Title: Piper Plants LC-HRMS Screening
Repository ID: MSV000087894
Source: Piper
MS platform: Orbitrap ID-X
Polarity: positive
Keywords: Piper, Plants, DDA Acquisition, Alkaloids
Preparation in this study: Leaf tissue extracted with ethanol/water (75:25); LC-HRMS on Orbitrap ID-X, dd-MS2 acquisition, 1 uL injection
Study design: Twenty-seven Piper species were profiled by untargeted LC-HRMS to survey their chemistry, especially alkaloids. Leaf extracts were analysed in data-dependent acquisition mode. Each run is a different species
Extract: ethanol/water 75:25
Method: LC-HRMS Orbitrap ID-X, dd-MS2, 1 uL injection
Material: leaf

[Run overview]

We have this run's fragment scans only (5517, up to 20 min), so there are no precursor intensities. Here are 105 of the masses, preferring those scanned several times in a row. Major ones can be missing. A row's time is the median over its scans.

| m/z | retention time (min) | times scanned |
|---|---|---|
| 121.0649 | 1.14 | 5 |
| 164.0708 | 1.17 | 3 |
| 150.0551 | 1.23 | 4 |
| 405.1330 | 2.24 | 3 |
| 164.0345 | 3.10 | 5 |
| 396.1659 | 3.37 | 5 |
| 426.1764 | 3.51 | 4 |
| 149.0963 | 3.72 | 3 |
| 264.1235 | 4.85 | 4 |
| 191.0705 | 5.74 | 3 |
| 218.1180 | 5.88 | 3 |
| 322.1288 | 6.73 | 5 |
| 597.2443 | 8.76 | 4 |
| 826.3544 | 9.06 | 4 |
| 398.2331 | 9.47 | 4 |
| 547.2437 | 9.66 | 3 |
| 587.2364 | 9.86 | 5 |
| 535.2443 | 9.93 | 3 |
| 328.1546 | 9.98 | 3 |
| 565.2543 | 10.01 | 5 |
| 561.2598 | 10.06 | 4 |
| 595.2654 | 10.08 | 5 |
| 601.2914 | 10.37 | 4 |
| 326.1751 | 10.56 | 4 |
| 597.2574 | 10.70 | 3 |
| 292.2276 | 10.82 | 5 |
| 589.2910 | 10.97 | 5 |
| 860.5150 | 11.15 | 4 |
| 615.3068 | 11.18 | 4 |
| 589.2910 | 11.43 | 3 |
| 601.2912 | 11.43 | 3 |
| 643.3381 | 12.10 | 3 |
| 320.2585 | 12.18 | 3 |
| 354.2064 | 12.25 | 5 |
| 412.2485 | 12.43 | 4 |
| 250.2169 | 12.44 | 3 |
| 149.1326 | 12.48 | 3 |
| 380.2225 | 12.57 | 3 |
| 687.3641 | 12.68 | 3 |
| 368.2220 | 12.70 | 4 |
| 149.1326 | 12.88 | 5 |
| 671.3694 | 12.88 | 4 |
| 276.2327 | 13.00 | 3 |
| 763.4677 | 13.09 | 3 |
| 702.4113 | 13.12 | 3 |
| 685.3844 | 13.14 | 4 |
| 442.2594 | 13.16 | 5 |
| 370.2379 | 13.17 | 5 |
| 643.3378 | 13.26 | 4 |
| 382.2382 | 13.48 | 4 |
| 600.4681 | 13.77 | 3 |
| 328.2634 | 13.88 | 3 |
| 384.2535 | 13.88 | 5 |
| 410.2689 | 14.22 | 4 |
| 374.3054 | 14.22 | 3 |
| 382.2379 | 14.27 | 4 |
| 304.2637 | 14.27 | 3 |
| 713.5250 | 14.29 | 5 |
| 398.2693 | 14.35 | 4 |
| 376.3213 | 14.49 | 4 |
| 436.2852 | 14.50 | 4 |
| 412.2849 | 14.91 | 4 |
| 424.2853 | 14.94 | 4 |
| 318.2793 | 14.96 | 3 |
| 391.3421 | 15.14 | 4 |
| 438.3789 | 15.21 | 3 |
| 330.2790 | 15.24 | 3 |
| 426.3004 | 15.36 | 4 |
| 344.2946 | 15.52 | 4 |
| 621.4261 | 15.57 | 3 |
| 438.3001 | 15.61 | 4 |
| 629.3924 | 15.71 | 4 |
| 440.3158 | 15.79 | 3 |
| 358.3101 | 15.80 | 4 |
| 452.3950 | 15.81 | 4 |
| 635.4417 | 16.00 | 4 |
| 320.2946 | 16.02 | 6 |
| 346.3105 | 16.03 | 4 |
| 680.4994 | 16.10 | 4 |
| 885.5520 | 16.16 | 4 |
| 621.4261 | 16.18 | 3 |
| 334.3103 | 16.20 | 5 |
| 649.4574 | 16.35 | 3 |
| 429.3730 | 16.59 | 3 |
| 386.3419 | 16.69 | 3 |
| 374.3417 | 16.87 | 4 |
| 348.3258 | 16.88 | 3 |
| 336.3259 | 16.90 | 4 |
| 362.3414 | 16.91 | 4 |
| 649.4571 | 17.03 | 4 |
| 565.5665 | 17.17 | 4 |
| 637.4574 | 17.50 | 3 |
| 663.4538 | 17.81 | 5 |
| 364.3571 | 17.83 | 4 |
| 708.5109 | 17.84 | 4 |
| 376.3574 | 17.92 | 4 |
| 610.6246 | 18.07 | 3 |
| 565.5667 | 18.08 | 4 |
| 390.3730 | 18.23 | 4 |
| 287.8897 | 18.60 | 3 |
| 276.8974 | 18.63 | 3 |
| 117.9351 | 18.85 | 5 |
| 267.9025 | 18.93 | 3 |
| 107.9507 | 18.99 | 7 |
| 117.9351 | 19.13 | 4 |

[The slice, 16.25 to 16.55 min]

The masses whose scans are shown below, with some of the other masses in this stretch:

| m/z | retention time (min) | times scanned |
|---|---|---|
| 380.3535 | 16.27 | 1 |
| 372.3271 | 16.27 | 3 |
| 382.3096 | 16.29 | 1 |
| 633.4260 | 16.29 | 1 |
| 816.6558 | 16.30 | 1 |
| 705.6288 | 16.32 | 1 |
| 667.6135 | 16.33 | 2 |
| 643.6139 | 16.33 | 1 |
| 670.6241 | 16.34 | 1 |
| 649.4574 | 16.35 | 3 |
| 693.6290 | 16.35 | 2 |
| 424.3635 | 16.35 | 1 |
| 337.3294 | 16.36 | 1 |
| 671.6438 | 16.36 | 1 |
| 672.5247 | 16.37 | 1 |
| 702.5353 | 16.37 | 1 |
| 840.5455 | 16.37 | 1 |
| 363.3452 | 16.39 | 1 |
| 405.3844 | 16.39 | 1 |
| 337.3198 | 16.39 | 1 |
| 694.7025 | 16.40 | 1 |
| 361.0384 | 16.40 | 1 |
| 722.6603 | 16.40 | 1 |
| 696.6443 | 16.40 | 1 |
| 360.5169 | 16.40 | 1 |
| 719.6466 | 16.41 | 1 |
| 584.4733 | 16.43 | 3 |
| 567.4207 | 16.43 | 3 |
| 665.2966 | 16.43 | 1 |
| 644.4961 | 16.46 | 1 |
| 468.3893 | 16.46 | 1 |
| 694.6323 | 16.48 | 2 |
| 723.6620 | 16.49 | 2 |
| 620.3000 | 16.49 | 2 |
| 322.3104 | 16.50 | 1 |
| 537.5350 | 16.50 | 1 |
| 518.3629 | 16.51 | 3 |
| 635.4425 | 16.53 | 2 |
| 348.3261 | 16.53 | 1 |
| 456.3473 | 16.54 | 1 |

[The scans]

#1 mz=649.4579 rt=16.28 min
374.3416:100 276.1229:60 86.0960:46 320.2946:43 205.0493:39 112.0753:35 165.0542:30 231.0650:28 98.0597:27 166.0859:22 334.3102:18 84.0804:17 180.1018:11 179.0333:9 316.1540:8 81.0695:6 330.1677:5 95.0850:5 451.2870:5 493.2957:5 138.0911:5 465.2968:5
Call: Tentative composition C40H61N2O5+.
Fragment ions:
81.0695 C6H9+
84.0804 C5H10N+
86.0960 C5H12N+
95.0850 C7H11+
98.0597 C5H8NO+
112.0753 C6H10NO+
138.0911 C8H12NO+
165.0542 C9H9O3+
166.0859 C9H12NO2+
179.0333 C9H7O4+
180.1018 C10H14NO2+
205.0493 C11H9O4+
231.0650 C13H11O4+
276.1229 C15H18NO4+
316.1540 C18H22NO4+
320.2946 C21H38NO+
334.3102 C22H40NO+
374.3416 C25H44NO+
493.2957 C31H41O5+ (loss of C9H20N2)

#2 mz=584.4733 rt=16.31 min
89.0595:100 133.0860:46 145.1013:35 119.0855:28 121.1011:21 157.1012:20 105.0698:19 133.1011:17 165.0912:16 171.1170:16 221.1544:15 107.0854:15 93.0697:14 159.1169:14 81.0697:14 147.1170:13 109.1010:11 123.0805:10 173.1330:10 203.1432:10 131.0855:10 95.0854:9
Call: Tentatively CCCCCCCCCCCCCCOCCOCCOCCOCCOCCOCCOCCOCCO or a related isomer (C30H62O9, [M+NH4]+). Class: Organooxygen compounds. This scan alone may not settle the call.
Fragment ions:
81.0697 C6H9+
89.0595 C4H9O2+
93.0697 C7H9+
95.0854 C7H11+
105.0698 C8H9+
107.0854 C8H11+
109.1010 C8H13+
119.0855 C9H11+
121.1011 C9H13+
123.0805 C8H11O+
131.0855 C10H11+
133.0860 C6H13O3+
133.1011 C10H13+
145.1013 C11H13+
147.1170 C11H15+
157.1012 C12H13+
159.1169 C12H15+
165.0912 C10H13O2+
171.1170 C13H15+
173.1330 C13H17+
203.1432 C14H19O+
221.1544 C14H21O2+

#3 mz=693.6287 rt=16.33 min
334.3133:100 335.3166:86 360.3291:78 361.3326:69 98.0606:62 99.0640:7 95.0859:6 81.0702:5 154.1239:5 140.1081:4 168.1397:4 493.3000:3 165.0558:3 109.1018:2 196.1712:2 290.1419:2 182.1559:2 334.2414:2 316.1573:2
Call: By mass alone: 98.0606 C5H8NO+, 95.0859 C7H11+.

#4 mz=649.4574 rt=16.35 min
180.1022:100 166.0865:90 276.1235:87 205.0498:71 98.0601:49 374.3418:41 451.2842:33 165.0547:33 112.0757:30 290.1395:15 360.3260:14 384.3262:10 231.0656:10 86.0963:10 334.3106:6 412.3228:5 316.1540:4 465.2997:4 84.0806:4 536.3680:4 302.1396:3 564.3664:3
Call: Tentative composition C40H61N2O5+.
Fragment ions:
86.0963 C5H12N+
98.0601 C5H8NO+
112.0757 C6H10NO+
165.0547 C9H9O3+
166.0865 C9H12NO2+
180.1022 C10H14NO2+
205.0498 C11H9O4+
231.0656 C13H11O4+
276.1235 C15H18NO4+
290.1395 C16H20NO4+
316.1540 C18H22NO4+
334.3106 C22H40NO+
360.3260 C24H42NO+
374.3418 C25H44NO+
384.3262 C26H42NO+
451.2842 C29H39O4+ (loss of C11H22N2O)

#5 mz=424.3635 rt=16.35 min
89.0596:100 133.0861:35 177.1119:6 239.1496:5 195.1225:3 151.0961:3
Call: [M+NH4]+ of C22H46O6: Laureth-5, CCCCCCCCCCCCOCCOCCOCCOCCOCCO, or an isomer much like it. Class: Organooxygen compounds.
Fragment ions:
239.1496 C10H23O6+ (loss of C12H27N)
Chance of each structure for C22H46O6 [M+NH4]+:
39% Laureth-5, CCCCCCCCCCCCOCCOCCOCCOCCOCCO
61% other

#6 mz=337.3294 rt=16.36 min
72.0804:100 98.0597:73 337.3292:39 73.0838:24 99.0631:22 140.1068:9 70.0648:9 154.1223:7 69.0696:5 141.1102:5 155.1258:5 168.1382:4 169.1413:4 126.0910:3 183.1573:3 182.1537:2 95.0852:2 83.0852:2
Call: By mass alone: 98.0597 C5H8NO+, 72.0804 C4H10N+, 70.0648 C4H8N+, 69.0696 C5H9+.

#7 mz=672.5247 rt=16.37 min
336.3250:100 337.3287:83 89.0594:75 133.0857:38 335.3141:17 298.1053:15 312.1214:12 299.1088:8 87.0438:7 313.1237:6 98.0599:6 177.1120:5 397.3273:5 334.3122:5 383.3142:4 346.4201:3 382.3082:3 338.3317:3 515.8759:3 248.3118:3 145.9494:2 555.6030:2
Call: Tentative composition C34H74NO11+. This scan alone may not settle the call.
Fragment ions:
87.0438 C4H7O2+
89.0594 C4H9O2+
133.0857 C6H13O3+
177.1120 C8H17O4+
336.3250 C22H42NO+

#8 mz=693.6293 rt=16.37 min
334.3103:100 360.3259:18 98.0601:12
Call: Candidate ion formulas, none certain: C46H81N2O2+, score 0.79. Assuming C46H81N2O2+: assigned ions: 360.3259 C24H42NO+, 334.3103 C22H40NO+, 98.0601 C5H8NO+.

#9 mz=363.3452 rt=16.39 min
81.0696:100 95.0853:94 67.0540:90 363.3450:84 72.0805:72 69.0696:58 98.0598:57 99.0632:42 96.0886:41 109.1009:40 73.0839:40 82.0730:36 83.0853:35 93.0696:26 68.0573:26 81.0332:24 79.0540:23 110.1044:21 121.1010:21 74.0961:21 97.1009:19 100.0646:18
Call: By mass alone: 121.1010 C9H13+, 109.1009 C8H13+, 98.0598 C5H8NO+, 97.1009 C7H13+, 95.0853 C7H11+, 93.0696 C7H9+, 83.0853 C6H11+, 81.0696 C6H9+, 81.0332 C5H5O+, 79.0540 C6H7+, 74.0961 C4H12N+, 72.0805 C4H10N+, 69.0696 C5H9+, 67.0540 C5H7+.

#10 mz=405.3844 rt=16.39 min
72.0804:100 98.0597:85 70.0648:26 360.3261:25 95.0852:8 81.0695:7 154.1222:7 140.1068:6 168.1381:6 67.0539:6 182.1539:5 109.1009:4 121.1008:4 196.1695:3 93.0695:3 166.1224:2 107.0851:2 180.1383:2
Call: Ion C26H49N2O+, likely [M+H]+ of C26H48N2O; structure open.
Fragment ions:
67.0539 C5H7+
70.0648 C4H8N+
72.0804 C4H10N+
81.0695 C6H9+
95.0852 C7H11+
98.0597 C5H8NO+
109.1009 C8H13+
121.1008 C9H13+
140.1068 C8H14NO+
154.1222 C9H16NO+
168.1381 C10H18NO+
182.1539 C11H20NO+
360.3261 C24H42NO+ (loss of C2H7N)

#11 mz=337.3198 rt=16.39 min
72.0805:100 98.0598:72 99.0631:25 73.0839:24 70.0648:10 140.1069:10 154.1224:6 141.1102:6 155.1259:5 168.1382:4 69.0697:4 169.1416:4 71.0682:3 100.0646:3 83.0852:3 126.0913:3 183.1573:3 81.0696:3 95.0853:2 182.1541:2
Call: By mass alone: 154.1224 C9H16NO+, 140.1069 C8H14NO+, 98.0598 C5H8NO+, 72.0805 C4H10N+, 70.0648 C4H8N+.

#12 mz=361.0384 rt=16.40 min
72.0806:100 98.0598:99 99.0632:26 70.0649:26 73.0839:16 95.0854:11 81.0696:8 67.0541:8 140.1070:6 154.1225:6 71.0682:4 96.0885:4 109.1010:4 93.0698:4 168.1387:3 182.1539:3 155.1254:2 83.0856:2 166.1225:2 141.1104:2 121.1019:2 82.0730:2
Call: By mass alone: 154.1225 C9H16NO+, 140.1070 C8H14NO+, 98.0598 C5H8NO+, 95.0854 C7H11+, 81.0696 C6H9+, 72.0806 C4H10N+, 70.0649 C4H8N+, 67.0541 C5H7+.

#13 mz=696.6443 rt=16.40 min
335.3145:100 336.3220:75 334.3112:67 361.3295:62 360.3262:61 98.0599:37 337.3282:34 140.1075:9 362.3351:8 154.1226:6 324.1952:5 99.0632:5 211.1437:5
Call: By mass alone: 154.1226 C9H16NO+, 140.1075 C8H14NO+, 98.0599 C5H8NO+.

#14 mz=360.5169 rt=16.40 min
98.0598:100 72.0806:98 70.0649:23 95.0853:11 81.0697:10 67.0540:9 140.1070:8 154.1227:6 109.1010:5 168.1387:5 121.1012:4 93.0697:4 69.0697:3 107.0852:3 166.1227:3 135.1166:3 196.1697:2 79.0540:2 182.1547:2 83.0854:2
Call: By mass alone: 154.1227 C9H16NO+, 140.1070 C8H14NO+, 109.1010 C8H13+, 98.0598 C5H8NO+, 95.0853 C7H11+, 81.0697 C6H9+, 72.0806 C4H10N+, 70.0649 C4H8N+, 67.0540 C5H7+.

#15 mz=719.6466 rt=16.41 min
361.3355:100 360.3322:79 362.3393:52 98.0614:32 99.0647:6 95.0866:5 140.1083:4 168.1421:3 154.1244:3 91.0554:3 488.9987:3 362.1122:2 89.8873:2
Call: Tentative composition C48H83N2O2+. Another ion of the same compound would help confirm this.

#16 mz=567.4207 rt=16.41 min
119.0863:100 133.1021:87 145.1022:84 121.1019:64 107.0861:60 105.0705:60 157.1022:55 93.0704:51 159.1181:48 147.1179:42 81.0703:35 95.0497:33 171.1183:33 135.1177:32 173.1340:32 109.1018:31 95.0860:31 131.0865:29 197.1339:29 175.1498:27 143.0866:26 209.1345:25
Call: Tentative composition C40H55O2+. The call may need more than this one scan.

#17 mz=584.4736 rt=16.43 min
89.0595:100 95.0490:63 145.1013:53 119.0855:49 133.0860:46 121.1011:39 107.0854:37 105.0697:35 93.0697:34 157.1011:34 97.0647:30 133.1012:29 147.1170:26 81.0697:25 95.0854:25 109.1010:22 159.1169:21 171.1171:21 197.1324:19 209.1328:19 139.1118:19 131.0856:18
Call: Tentatively CCCCCCCCCCCCCCOCCOCCOCCOCCOCCOCCOCCOCCO or a related isomer (C30H62O9, [M+NH4]+). Class: Organooxygen compounds. This scan alone may not settle the call.
Fragment ions:
81.0697 C6H9+
89.0595 C4H9O2+
93.0697 C7H9+
95.0490 C6H7O+
95.0854 C7H11+
97.0647 C6H9O+
105.0697 C8H9+
107.0854 C8H11+
109.1010 C8H13+
119.0855 C9H11+
121.1011 C9H13+
131.0856 C10H11+
133.0860 C6H13O3+
133.1012 C10H13+
139.1118 C9H15O+
145.1013 C11H13+
147.1170 C11H15+
157.1011 C12H13+
159.1169 C12H15+
171.1171 C13H15+
197.1324 C15H17+
209.1328 C16H17+

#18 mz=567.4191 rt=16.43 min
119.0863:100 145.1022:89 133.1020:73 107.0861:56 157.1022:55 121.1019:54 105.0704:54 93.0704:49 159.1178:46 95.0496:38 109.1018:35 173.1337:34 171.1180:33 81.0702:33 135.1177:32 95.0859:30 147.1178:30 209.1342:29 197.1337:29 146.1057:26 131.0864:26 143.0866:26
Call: Tentative composition C40H55O2+. The call may need more than this one scan.

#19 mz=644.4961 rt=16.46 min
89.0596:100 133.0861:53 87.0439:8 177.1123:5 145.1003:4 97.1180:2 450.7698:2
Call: Ion C32H70NO11+, likely [M+NH4]+ of C32H66O11; structure open. Class: Organooxygen compounds.
Fragment ions:
87.0439 C4H7O2+
89.0596 C4H9O2+
133.0861 C6H13O3+
177.1123 C8H17O4+
Chance of each structure for C32H66O11 [M+NH4]+:
24% CCCCCCCCCCCCOCCOCCOCCOCCOCCOCCOCCOCCOCCOCCO
6% CC(C)CC(C)CC(CC(C)C)OCCOCCOCCOCCOCCOCCOCCOCCOCCOCCO
4% CCCCCCCCCCC(C)OCCOCCOCCOCCOCCOCCOCCOCCOCCOCCO (in silico)
66% other

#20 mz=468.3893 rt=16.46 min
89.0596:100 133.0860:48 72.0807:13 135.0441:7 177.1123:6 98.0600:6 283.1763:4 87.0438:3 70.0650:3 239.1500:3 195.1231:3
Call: Ion C24H54NO7+, likely [M+NH4]+ of C24H50O7; structure open. Class: Organooxygen compounds.
Fragment ions:
135.0441 C8H7O2+
Chance of each structure for C24H50O7 [M+NH4]+:
9% Hexaethylene glycol monododecyl ether, CCCCCCCCCCCCOCCOCCOCCOCCOCCOCCO
5% CCCCCCCCCCC(C)OCCOCCOCCOCCOCCOCCO (in silico)
4% CCCCCCCC(CCCC)OCCOCCOCCOCCOCCOCCO
82% other

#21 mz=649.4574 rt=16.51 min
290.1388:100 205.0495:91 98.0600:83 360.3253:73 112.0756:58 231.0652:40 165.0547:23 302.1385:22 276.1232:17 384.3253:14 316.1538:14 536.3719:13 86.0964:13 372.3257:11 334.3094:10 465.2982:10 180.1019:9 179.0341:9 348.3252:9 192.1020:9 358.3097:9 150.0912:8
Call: Tentative composition C40H61N2O5+.
Fragment ions:
86.0964 C5H12N+
98.0600 C5H8NO+
112.0756 C6H10NO+
150.0912 C9H12NO+
165.0547 C9H9O3+
179.0341 C9H7O4+
180.1019 C10H14NO2+
192.1020 C11H14NO2+
205.0495 C11H9O4+
231.0652 C13H11O4+
276.1232 C15H18NO4+
290.1388 C16H20NO4+
302.1385 C17H20NO4+
316.1538 C18H22NO4+
334.3094 C22H40NO+
348.3252 C23H42NO+
358.3097 C24H40NO+
360.3253 C24H42NO+
372.3257 C25H42NO+
384.3253 C26H42NO+
465.2982 C30H41O4+ (loss of C10H20N2O)
536.3719 C34H50NO4+ (loss of C6H11NO)

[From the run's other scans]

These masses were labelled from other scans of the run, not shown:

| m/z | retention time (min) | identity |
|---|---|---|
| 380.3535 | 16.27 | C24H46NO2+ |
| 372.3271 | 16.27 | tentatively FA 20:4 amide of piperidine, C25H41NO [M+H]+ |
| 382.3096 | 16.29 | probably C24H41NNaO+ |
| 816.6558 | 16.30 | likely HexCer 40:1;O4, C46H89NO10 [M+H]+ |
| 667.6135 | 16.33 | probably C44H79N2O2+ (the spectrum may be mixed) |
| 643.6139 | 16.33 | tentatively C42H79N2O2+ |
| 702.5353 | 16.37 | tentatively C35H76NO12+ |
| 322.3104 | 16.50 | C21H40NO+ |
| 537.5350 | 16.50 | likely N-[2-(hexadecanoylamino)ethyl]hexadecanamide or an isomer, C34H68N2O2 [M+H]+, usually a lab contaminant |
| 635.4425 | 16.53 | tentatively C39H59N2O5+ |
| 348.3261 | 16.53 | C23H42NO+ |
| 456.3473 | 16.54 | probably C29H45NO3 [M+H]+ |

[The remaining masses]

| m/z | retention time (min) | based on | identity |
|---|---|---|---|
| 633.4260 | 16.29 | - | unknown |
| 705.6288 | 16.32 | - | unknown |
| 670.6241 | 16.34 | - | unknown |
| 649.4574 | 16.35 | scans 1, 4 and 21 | tentatively C40H61N2O5+ |
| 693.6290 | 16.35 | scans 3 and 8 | unknown |
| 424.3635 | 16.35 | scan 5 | Laureth-5 or an isomer, C22H46O6 [M+NH4]+, usually a lab contaminant |
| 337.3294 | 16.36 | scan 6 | unknown |
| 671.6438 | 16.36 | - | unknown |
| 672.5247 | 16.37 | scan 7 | tentatively C34H74NO11+ |
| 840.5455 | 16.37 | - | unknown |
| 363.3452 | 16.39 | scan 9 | unknown |
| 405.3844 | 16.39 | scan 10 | probably C26H48N2O [M+H]+ |
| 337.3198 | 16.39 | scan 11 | unknown |
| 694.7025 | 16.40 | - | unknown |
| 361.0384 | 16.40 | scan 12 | unknown |
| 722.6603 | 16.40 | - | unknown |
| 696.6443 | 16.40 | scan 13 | unknown |
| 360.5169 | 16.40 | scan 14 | unknown |
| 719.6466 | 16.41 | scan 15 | tentatively C48H83N2O2+ |
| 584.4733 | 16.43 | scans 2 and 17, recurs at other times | tentatively CCCCCCCCCCCCCCOCCOCCOCCOCCOCCOCCOCCOCCO or an isomer, C30H62O9 [M+NH4]+, usually a lab contaminant (perhaps background, or a peak's tail) |
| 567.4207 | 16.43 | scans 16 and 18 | tentatively C40H55O2+ |
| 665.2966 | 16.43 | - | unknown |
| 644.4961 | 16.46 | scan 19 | probably C32H66O11 [M+NH4]+ |
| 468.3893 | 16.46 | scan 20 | probably C24H50O7 [M+NH4]+ |
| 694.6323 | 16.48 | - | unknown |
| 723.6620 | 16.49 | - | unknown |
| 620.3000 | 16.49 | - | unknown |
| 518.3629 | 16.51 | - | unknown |